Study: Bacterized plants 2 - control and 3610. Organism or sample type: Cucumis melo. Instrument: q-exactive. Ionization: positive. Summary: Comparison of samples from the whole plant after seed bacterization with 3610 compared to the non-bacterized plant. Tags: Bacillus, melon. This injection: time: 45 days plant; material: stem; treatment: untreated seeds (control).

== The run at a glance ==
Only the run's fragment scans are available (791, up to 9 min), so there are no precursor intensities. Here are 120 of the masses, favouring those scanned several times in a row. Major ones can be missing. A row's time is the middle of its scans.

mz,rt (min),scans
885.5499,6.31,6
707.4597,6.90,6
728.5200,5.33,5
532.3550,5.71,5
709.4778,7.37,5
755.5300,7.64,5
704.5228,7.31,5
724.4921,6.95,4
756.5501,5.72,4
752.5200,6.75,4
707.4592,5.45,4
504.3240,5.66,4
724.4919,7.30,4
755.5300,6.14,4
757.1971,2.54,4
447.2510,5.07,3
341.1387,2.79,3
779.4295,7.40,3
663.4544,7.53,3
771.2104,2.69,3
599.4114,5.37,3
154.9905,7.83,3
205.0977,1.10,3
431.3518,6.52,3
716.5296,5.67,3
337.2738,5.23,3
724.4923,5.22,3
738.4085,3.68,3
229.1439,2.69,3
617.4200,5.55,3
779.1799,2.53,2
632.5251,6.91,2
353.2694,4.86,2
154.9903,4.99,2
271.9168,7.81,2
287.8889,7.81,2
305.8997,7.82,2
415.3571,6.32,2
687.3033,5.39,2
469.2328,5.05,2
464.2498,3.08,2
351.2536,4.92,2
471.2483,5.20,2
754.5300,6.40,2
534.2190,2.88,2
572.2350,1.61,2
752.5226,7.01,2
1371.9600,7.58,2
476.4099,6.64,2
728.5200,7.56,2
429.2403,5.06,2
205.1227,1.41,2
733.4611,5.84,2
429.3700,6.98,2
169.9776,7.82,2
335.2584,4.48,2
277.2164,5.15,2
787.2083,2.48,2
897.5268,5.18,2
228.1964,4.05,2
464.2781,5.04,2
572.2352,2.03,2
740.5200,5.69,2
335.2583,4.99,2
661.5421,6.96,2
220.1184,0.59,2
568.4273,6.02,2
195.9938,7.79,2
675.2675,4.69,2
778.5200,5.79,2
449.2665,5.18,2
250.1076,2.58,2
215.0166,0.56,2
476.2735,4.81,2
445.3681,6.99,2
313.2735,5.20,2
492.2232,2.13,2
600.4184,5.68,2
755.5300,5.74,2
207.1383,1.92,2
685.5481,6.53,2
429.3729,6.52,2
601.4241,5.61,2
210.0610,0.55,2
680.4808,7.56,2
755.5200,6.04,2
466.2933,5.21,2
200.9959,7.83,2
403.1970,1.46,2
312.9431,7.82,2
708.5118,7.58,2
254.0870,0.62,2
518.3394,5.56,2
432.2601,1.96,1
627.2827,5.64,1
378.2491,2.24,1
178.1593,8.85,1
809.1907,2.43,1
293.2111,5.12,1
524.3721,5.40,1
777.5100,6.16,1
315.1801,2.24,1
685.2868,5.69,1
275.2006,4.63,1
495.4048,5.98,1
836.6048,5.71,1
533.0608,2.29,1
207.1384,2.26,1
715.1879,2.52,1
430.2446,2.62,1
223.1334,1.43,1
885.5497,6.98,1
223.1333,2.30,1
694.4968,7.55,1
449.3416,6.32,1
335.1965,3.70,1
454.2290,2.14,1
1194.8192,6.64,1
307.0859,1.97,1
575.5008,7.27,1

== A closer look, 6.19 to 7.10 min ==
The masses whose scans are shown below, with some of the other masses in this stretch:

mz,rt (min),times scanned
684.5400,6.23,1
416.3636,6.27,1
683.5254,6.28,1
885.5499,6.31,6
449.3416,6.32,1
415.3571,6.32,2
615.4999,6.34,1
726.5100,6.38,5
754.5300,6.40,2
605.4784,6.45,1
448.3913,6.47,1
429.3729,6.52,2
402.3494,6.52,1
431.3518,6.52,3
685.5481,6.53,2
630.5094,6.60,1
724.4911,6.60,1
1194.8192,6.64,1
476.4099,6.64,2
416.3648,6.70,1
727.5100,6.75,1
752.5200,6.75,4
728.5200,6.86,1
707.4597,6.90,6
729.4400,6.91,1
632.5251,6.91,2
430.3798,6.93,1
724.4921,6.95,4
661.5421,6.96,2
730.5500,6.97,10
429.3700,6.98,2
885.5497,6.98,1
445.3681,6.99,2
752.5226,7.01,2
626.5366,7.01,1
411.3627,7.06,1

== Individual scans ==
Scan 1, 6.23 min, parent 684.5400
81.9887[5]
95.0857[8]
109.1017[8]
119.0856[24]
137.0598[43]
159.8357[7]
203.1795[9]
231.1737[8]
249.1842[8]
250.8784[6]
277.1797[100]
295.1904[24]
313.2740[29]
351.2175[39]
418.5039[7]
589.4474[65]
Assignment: Likely formula C39H70O8 ([M+NH4]+, ion C39H74NO8+).
Peak formulas, by exact mass:
  95.0857 = C7H11+
  109.1017 = C8H13+
  119.0856 = C9H11+
  137.0598 = C8H9O2+
  203.1795 = C15H23+
  231.1737 = C16H23O+
  249.1842 = C16H25O2+
  277.1797 = C17H25O3+
  295.1904 = C17H27O4+
  313.2740 = C19H37O3+
  351.2175 = C20H31O5+
  589.4474 = C36H61O6+
Ranked candidates for C39H70O8 [M+NH4]+:
  CCCCCCCCCCCCCCCC(=O)OCC(CO)OC(=O)CCCCCCC1C(=O)CC(O)C1C=CC(O)CCCCC 5%
  CCCCCCCCCCCCCCC(OCOC)C1CCC(C2CCC(CCCCCC(CC3=CC(C)OC3=O)OCOC)O2)O1 4%
  CCCCCCCCCCCCCCC(O)C1CCC(C(O)CCCCC(O)CCCCCC(CC2=CC(C)OC2=O)OC(C)=O)O1 4%
  none of these 87%

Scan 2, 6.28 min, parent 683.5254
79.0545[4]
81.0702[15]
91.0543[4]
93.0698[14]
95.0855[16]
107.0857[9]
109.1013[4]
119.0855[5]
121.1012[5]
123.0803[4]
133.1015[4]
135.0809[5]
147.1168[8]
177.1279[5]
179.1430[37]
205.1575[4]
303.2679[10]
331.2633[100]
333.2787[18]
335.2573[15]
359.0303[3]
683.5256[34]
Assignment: Ranked ion formulas (unconfirmed): C43H71O6+, score 0.81. If right, neutral C43H70O6, [M+H]+. Assuming C43H71O6+: assigned ions: 335.2573 C21H35O3+, 333.2787 C22H37O2+, 331.2633 C22H35O2+, 303.2679 C21H35O+, 179.1430 C12H19O+, 177.1279 C12H17O+, 147.1168 C11H15+, 135.0809 C9H11O+, 121.1012 C9H13+, 119.0855 C9H11+, 107.0857 C8H11+, 95.0855 C7H11+, 93.0698 C7H9+, 91.0543 C7H7+, 81.0702 C6H9+.

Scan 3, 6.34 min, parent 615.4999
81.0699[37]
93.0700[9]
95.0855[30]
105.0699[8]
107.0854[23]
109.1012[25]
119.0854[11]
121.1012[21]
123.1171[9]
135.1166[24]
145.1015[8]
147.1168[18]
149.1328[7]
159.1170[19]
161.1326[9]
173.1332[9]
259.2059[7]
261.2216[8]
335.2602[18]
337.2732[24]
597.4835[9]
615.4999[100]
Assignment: Likely formula C39H66O5 ([M+H]+, ion C39H67O5+). Class: Glycerolipids.
Peak formulas, by exact mass:
  81.0699 = C6H9+
  93.0700 = C7H9+
  95.0855 = C7H11+
  105.0699 = C8H9+
  107.0854 = C8H11+
  109.1012 = C8H13+
  119.0854 = C9H11+
  121.1012 = C9H13+
  123.1171 = C9H15+
  135.1166 = C10H15+
  145.1015 = C11H13+
  147.1168 = C11H15+
  149.1328 = C11H17+
  159.1170 = C12H15+
  161.1326 = C12H17+
  173.1332 = C13H17+
  259.2059 = C18H27O+
  261.2216 = C18H29O+
  337.2732 = C21H37O3+
  615.4999 = precursor

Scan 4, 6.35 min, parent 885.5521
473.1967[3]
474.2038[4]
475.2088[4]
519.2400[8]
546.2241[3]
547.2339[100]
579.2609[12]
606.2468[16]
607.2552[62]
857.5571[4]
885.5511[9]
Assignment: Tentatively Pheophytin-b, C=Cc1c(C)c2cc3nc(c4c5[nH]c(cc6nc(cc1[nH]2)C(C=O)=C6CC)c(C)c5C(=O)C4C(=O)OC)C(CCC(=O)OCC=C(C)CCCC(C)CCCC(C)CCCC(C)C)C3C or a related isomer (C55H72N4O6, [M+H]+). Class: Tetrapyrroles and derivatives.
Peak formulas, by exact mass:
  519.2400 = C32H31N4O3+
  547.2339 = C33H31N4O4+
  579.2609 = C34H35N4O5+
  606.2468 = C35H34N4O6+•
  607.2552 = C35H35N4O6+
  857.5571 = C54H73N4O5+ (loss of CO)
  885.5511 = precursor

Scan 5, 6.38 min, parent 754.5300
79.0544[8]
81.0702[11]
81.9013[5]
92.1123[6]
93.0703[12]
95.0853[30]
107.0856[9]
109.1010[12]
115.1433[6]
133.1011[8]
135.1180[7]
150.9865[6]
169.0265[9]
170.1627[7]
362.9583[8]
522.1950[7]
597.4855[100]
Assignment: Fragments with one fitting formula: 133.1011 C10H13+, 109.1010 C8H13+, 107.0856 C8H11+, 95.0853 C7H11+, 93.0703 C7H9+, 81.0702 C6H9+, 79.0544 C6H7+.

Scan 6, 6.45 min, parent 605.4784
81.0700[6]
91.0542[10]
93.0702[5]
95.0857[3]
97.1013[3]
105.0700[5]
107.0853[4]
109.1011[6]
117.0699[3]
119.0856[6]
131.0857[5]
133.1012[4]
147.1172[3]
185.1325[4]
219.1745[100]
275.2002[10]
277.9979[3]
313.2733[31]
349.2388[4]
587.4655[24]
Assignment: Ion formula probably C37H65O6+.
Peak formulas, by exact mass:
  81.0700 = C6H9+
  91.0542 = C7H7+
  93.0702 = C7H9+
  105.0700 = C8H9+
  107.0853 = C8H11+
  109.1011 = C8H13+
  119.0856 = C9H11+
  131.0857 = C10H11+
  219.1745 = C15H23O+
  275.2002 = C18H27O2+
  313.2733 = C19H37O3+
  587.4655 = C37H63O5+ (loss of H2O)

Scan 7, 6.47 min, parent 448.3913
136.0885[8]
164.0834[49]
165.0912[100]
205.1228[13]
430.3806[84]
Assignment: Mass differences fit H2O to 430.3806. Ranked ion formulas (unconfirmed): C27H50N3O2+, score 0.76. If right, neutral C27H49N3O2, [M+H]+. Assuming C27H50N3O2+: assigned ions: 430.3806 C27H48N3O+, 205.1228 C13H17O2+, 165.0912 C10H13O2+.

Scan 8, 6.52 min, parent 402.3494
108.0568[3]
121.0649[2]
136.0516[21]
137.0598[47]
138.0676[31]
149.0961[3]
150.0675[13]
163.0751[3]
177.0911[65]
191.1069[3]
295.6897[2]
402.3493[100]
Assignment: Ranked ion formulas (unconfirmed): C23H49NO2P+, score 0.10.

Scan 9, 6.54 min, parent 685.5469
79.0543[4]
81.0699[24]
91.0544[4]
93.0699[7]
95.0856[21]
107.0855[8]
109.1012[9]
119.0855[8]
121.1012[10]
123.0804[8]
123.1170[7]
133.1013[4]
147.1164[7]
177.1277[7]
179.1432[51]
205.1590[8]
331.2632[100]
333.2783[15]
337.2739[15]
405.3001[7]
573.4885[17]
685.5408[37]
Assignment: Fragments with one fitting formula: 147.1164 C11H15+, 123.1170 C9H15+, 123.0804 C8H11O+, 121.1012 C9H13+, 119.0855 C9H11+, 109.1012 C8H13+, 107.0855 C8H11+, 95.0856 C7H11+, 93.0699 C7H9+, 81.0699 C6H9+.

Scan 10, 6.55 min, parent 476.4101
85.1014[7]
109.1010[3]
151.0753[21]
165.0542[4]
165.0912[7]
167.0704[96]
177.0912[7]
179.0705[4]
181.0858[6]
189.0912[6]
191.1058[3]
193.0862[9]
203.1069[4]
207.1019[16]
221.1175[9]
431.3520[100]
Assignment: Ion formula probably C30H54NO3+. The call may need more than this one scan.
Peak formulas, by exact mass:
  85.1014 = C6H13+
  151.0753 = C9H11O2+
  165.0912 = C10H13O2+
  167.0704 = C9H11O3+
  177.0912 = C11H13O2+
  181.0858 = C10H13O3+
  189.0912 = C12H13O2+
  193.0862 = C11H13O3+
  207.1019 = C12H15O3+
  221.1175 = C13H17O3+
  431.3520 = C28H47O3+ (loss of C2H7N)

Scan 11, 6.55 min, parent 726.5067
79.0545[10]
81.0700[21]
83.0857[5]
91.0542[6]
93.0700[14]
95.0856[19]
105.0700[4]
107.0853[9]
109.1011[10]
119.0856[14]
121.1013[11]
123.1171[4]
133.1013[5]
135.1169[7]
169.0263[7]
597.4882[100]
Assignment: Tentatively CCC=CCC=CCC=CCCCCCCCC(=O)OC(COC(=O)CCCCCCCC=CCC=CCCCCC)COP(=O)(O)OC or a related isomer (C40H69O8P, [M+NH4]+). Class: Glycerophospholipids.
Peak formulas, by exact mass:
  79.0545 = C6H7+
  81.0700 = C6H9+
  83.0857 = C6H11+
  91.0542 = C7H7+
  93.0700 = C7H9+
  95.0856 = C7H11+
  105.0700 = C8H9+
  107.0853 = C8H11+
  109.1011 = C8H13+
  119.0856 = C9H11+
  121.1013 = C9H13+
  123.1171 = C9H15+
  133.1013 = C10H13+
  135.1169 = C10H15+
  169.0263 = C4H10O5P+
  597.4882 = C39H65O4+

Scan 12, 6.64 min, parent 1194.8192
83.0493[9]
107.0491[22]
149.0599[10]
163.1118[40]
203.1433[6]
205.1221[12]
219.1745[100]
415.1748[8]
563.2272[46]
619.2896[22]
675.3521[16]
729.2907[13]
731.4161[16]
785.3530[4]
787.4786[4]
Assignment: Likely Antioxidant 1010, CC(C)(C)c1cc(CCC(=O)OCC(COC(=O)CCc2cc(C(C)(C)C)c(O)c(C(C)(C)C)c2)(COC(=O)CCc2cc(C(C)(C)C)c(O)c(C(C)(C)C)c2)COC(=O)CCc2cc(C(C)(C)C)c(O)c(C(C)(C)C)c2)cc(C(C)(C)C)c1O (C73H108O12, [M+NH4]+).
Peak formulas, by exact mass:
  83.0493 = C5H7O+
  107.0491 = C7H7O+ hydroxybenzyl
  149.0599 = C9H9O2+
  163.1118 = C11H15O+
  203.1433 = C14H19O+
  205.1221 = C13H17O2+
  219.1745 = C15H23O+
  415.1748 = C23H27O7+
  675.3521 = C40H51O9+
  729.2907 = C41H45O12+
  731.4161 = C44H59O9+
Ranked candidates for C73H108O12 [M+NH4]+:
  Antioxidant 1010, CC(C)(C)c1cc(CCC(=O)OCC(COC(=O)CCc2cc(C(C)(C)C)c(O)c(C(C)(C)C)c2)(COC(=O)CCc2cc(C(C)(C)C)c(O)c(C(C)(C)C)c2)COC(=O)CCc2cc(C(C)(C)C)c(O)c(C(C)(C)C)c2)cc(C(C)(C)C)c1O 85%
  none of these 15%

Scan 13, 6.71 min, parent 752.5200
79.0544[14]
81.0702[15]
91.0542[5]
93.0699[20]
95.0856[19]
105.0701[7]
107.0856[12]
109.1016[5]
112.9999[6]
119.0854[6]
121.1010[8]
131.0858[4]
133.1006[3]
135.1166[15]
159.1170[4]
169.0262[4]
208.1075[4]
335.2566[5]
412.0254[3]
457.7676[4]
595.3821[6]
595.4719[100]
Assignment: Tentatively CCC=CCC=CCC=CCC=CCCCCC(=O)OC(COC(=O)CCCCCCCC=CCC=CCCCCCC)COP(=O)(O)OCC or a related isomer (C42H71O8P, [M+NH4]+).
Peak formulas, by exact mass:
  79.0544 = C6H7+
  81.0702 = C6H9+
  91.0542 = C7H7+
  93.0699 = C7H9+
  95.0856 = C7H11+
  105.0701 = C8H9+
  107.0856 = C8H11+
  109.1016 = C8H13+
  112.9999 = CH6O4P+
  119.0854 = C9H11+
  121.1010 = C9H13+
  131.0858 = C10H11+
  135.1166 = C10H15+
  169.0262 = C4H10O5P+

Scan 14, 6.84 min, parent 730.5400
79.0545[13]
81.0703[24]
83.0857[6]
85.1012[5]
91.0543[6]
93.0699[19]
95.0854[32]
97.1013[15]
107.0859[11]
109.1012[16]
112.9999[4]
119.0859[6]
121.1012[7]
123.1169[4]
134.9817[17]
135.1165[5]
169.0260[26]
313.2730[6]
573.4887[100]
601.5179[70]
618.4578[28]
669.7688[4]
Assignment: Ion formula probably C40H77NO8P+.
Peak formulas, by exact mass:
  79.0545 = C6H7+
  81.0703 = C6H9+
  83.0857 = C6H11+
  85.1012 = C6H13+
  91.0543 = C7H7+
  93.0699 = C7H9+
  95.0854 = C7H11+
  97.1013 = C7H13+
  107.0859 = C8H11+
  109.1012 = C8H13+
  112.9999 = CH6O4P+
  119.0859 = C9H11+
  121.1012 = C9H13+
  135.1165 = C10H15+
  169.0260 = C4H10O5P+
  313.2730 = C19H37O3+
  573.4887 = C37H65O4+
  601.5179 = C39H69O4+

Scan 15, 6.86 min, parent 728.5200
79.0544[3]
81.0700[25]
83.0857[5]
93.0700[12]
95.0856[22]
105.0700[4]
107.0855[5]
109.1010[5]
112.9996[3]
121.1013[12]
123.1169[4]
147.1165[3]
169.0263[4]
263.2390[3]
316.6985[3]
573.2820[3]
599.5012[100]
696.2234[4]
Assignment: Ion formula probably C40H75NO8P+.

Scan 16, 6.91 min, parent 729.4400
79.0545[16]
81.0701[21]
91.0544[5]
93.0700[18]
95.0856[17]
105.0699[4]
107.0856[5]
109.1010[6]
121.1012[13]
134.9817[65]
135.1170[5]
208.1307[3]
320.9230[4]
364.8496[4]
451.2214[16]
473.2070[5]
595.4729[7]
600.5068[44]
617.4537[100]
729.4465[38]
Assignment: Fragments with one fitting formula: 135.1170 C10H15+, 121.1012 C9H13+, 109.1010 C8H13+, 107.0856 C8H11+, 95.0856 C7H11+, 93.0700 C7H9+, 91.0544 C7H7+, 81.0701 C6H9+, 79.0545 C6H7+.

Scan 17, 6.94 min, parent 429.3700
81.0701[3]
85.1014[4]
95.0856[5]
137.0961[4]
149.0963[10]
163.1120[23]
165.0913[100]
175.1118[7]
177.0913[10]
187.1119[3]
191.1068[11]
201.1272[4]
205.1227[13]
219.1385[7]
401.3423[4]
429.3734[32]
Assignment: Fragments with one fitting formula: 165.0913 C10H13O2+, 163.1120 C11H15O+, 149.0963 C10H13O+, 95.0856 C7H11+.

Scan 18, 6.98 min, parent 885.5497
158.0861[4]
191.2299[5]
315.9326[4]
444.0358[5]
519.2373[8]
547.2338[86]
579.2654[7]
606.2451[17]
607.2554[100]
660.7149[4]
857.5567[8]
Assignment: Tentatively Pheophytin-b, C=Cc1c(C)c2cc3nc(c4c5[nH]c(cc6nc(cc1[nH]2)C(C=O)=C6CC)c(C)c5C(=O)C4C(=O)OC)C(CCC(=O)OCC=C(C)CCCC(C)CCCC(C)CCCC(C)C)C3C or a related isomer (C55H72N4O6, [M+H]+). Class: Tetrapyrroles and derivatives.
Peak formulas, by exact mass:
  547.2338 = C33H31N4O4+
  606.2451 = C35H34N4O6+•
  607.2554 = C35H35N4O6+
  857.5567 = C54H73N4O5+ (loss of CO)

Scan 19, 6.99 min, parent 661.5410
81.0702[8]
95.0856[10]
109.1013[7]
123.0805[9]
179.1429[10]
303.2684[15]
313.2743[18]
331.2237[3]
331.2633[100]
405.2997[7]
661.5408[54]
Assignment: Ranked ion formulas (unconfirmed): C41H73O6+, score 0.90. If right, neutral C41H72O6, [M+H]+. Assuming C41H73O6+: fragments: 405.2997 C25H41O4+, 331.2633 C22H35O2+, 313.2743 C19H37O3+, 303.2684 C21H35O+, 179.1429 C12H19O+, 123.0805 C8H11O+, 109.1013 C8H13+, 95.0856 C7H11+, 81.0702 C6H9+.

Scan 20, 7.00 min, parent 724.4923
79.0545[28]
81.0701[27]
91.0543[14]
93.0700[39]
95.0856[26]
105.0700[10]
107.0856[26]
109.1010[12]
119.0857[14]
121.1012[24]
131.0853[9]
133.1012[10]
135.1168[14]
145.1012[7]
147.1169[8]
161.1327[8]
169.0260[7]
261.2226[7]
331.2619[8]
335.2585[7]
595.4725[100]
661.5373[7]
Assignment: Ion formula probably C38H72NNaO8P+. Another ion of the same compound would help confirm this.
Peak formulas, by exact mass:
  79.0545 = C6H7+
  81.0701 = C6H9+
  91.0543 = C7H7+
  93.0700 = C7H9+
  95.0856 = C7H11+
  105.0700 = C8H9+
  107.0856 = C8H11+
  109.1010 = C8H13+
  119.0857 = C9H11+
  121.1012 = C9H13+
  131.0853 = C10H11+
  133.1012 = C10H13+
  135.1168 = C10H15+
  145.1012 = C11H13+
  147.1169 = C11H15+
  161.1327 = C12H17+
  331.2619 = C20H36NaO2+
  335.2585 = C21H35O3+

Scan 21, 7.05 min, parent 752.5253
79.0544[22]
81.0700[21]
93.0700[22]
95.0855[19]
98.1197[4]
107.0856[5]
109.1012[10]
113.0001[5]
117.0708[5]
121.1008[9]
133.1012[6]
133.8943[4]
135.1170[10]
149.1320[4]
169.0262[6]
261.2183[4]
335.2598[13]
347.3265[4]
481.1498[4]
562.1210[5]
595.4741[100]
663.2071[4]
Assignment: Tentatively CCC=CCC=CCC=CCC=CCCCCC(=O)OC(COC(=O)CCCCCCCC=CCC=CCCCCCC)COP(=O)(O)OCC or a related isomer (C42H71O8P, [M+NH4]+).
Peak formulas, by exact mass:
  79.0544 = C6H7+
  81.0700 = C6H9+
  93.0700 = C7H9+
  95.0855 = C7H11+
  107.0856 = C8H11+
  109.1012 = C8H13+
  113.0001 = CH6O4P+
  117.0708 = C9H9+
  121.1008 = C9H13+
  133.1012 = C10H13+
  135.1170 = C10H15+
  149.1320 = C11H17+
  169.0262 = C4H10O5P+
  595.4741 = C39H63O4+

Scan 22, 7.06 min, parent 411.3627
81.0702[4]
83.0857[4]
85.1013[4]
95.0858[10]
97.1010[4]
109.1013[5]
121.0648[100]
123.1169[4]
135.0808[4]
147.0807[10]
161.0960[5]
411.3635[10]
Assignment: Ion formula C29H47O+; adduct and structure open.
Peak formulas, by exact mass:
  81.0702 = C6H9+
  95.0858 = C7H11+
  109.1013 = C8H13+
  121.0648 = C8H9O+
  123.1169 = C9H15+
  135.0808 = C9H11O+
  147.0807 = C10H11O+
  161.0960 = C11H13O+
  411.3635 = precursor

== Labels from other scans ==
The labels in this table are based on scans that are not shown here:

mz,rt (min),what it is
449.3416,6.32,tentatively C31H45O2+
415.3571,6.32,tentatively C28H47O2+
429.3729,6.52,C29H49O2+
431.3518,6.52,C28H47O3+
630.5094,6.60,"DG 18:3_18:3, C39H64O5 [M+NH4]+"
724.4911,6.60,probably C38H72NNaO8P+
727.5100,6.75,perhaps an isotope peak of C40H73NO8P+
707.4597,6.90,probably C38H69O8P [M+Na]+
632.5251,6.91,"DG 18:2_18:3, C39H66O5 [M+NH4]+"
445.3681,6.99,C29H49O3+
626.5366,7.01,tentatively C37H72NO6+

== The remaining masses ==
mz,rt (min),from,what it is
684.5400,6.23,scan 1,probably C39H70O8 [M+NH4]+
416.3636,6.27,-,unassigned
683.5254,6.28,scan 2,unassigned
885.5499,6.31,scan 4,"tentatively Pheophytin-b or an isomer, C55H72N4O6 [M+H]+"
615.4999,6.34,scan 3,probably C39H66O5 [M+H]+
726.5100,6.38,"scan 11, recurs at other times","tentatively CCC=CCC=CCC=CCCCCCCCC(=O)OC(COC(=O)CCCCCCCC=CCC=CCCCCC)COP(=O)(O)OC or an isomer, C40H69O8P [M+NH4]+ (perhaps background, or a peak's tail)"
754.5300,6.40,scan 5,unassigned
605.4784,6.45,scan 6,tentatively C37H65O6+
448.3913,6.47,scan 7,unassigned
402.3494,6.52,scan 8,unassigned
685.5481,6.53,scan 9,unassigned
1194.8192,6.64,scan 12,"likely Antioxidant 1010, C73H108O12 [M+NH4]+, usually a lab contaminant"
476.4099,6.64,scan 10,tentatively C30H54NO3+
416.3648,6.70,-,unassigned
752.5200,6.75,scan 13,"tentatively CCC=CCC=CCC=CCC=CCCCCC(=O)OC(COC(=O)CCCCCCCC=CCC=CCCCCCC)COP(=O)(O)OCC or an isomer, C42H71O8P [M+NH4]+"
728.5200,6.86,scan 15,tentatively C40H75NO8P+
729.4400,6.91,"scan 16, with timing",probably [M+2Na-H]+ of the molecule that gives 707.4597 (C38H69O8P)
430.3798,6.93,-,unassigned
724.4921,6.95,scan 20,tentatively C38H72NNaO8P+
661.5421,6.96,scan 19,unassigned
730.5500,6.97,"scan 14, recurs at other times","tentatively C40H77NO8P+ (perhaps background, or a peak's tail)"
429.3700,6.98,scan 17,unassigned
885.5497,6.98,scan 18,"tentatively Pheophytin-b or an isomer, C55H72N4O6 [M+H]+"
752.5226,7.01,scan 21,"tentatively CCC=CCC=CCC=CCC=CCCCCC(=O)OC(COC(=O)CCCCCCCC=CCC=CCCCCCC)COP(=O)(O)OCC or an isomer, C42H71O8P [M+NH4]+"
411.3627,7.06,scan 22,C29H47O+

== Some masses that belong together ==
- At 6.90 min, 2 masses probably come from one molecule, C38H69O8P: 707.4597 [M+Na]+ and 729.4400 [M+2Na-H]+.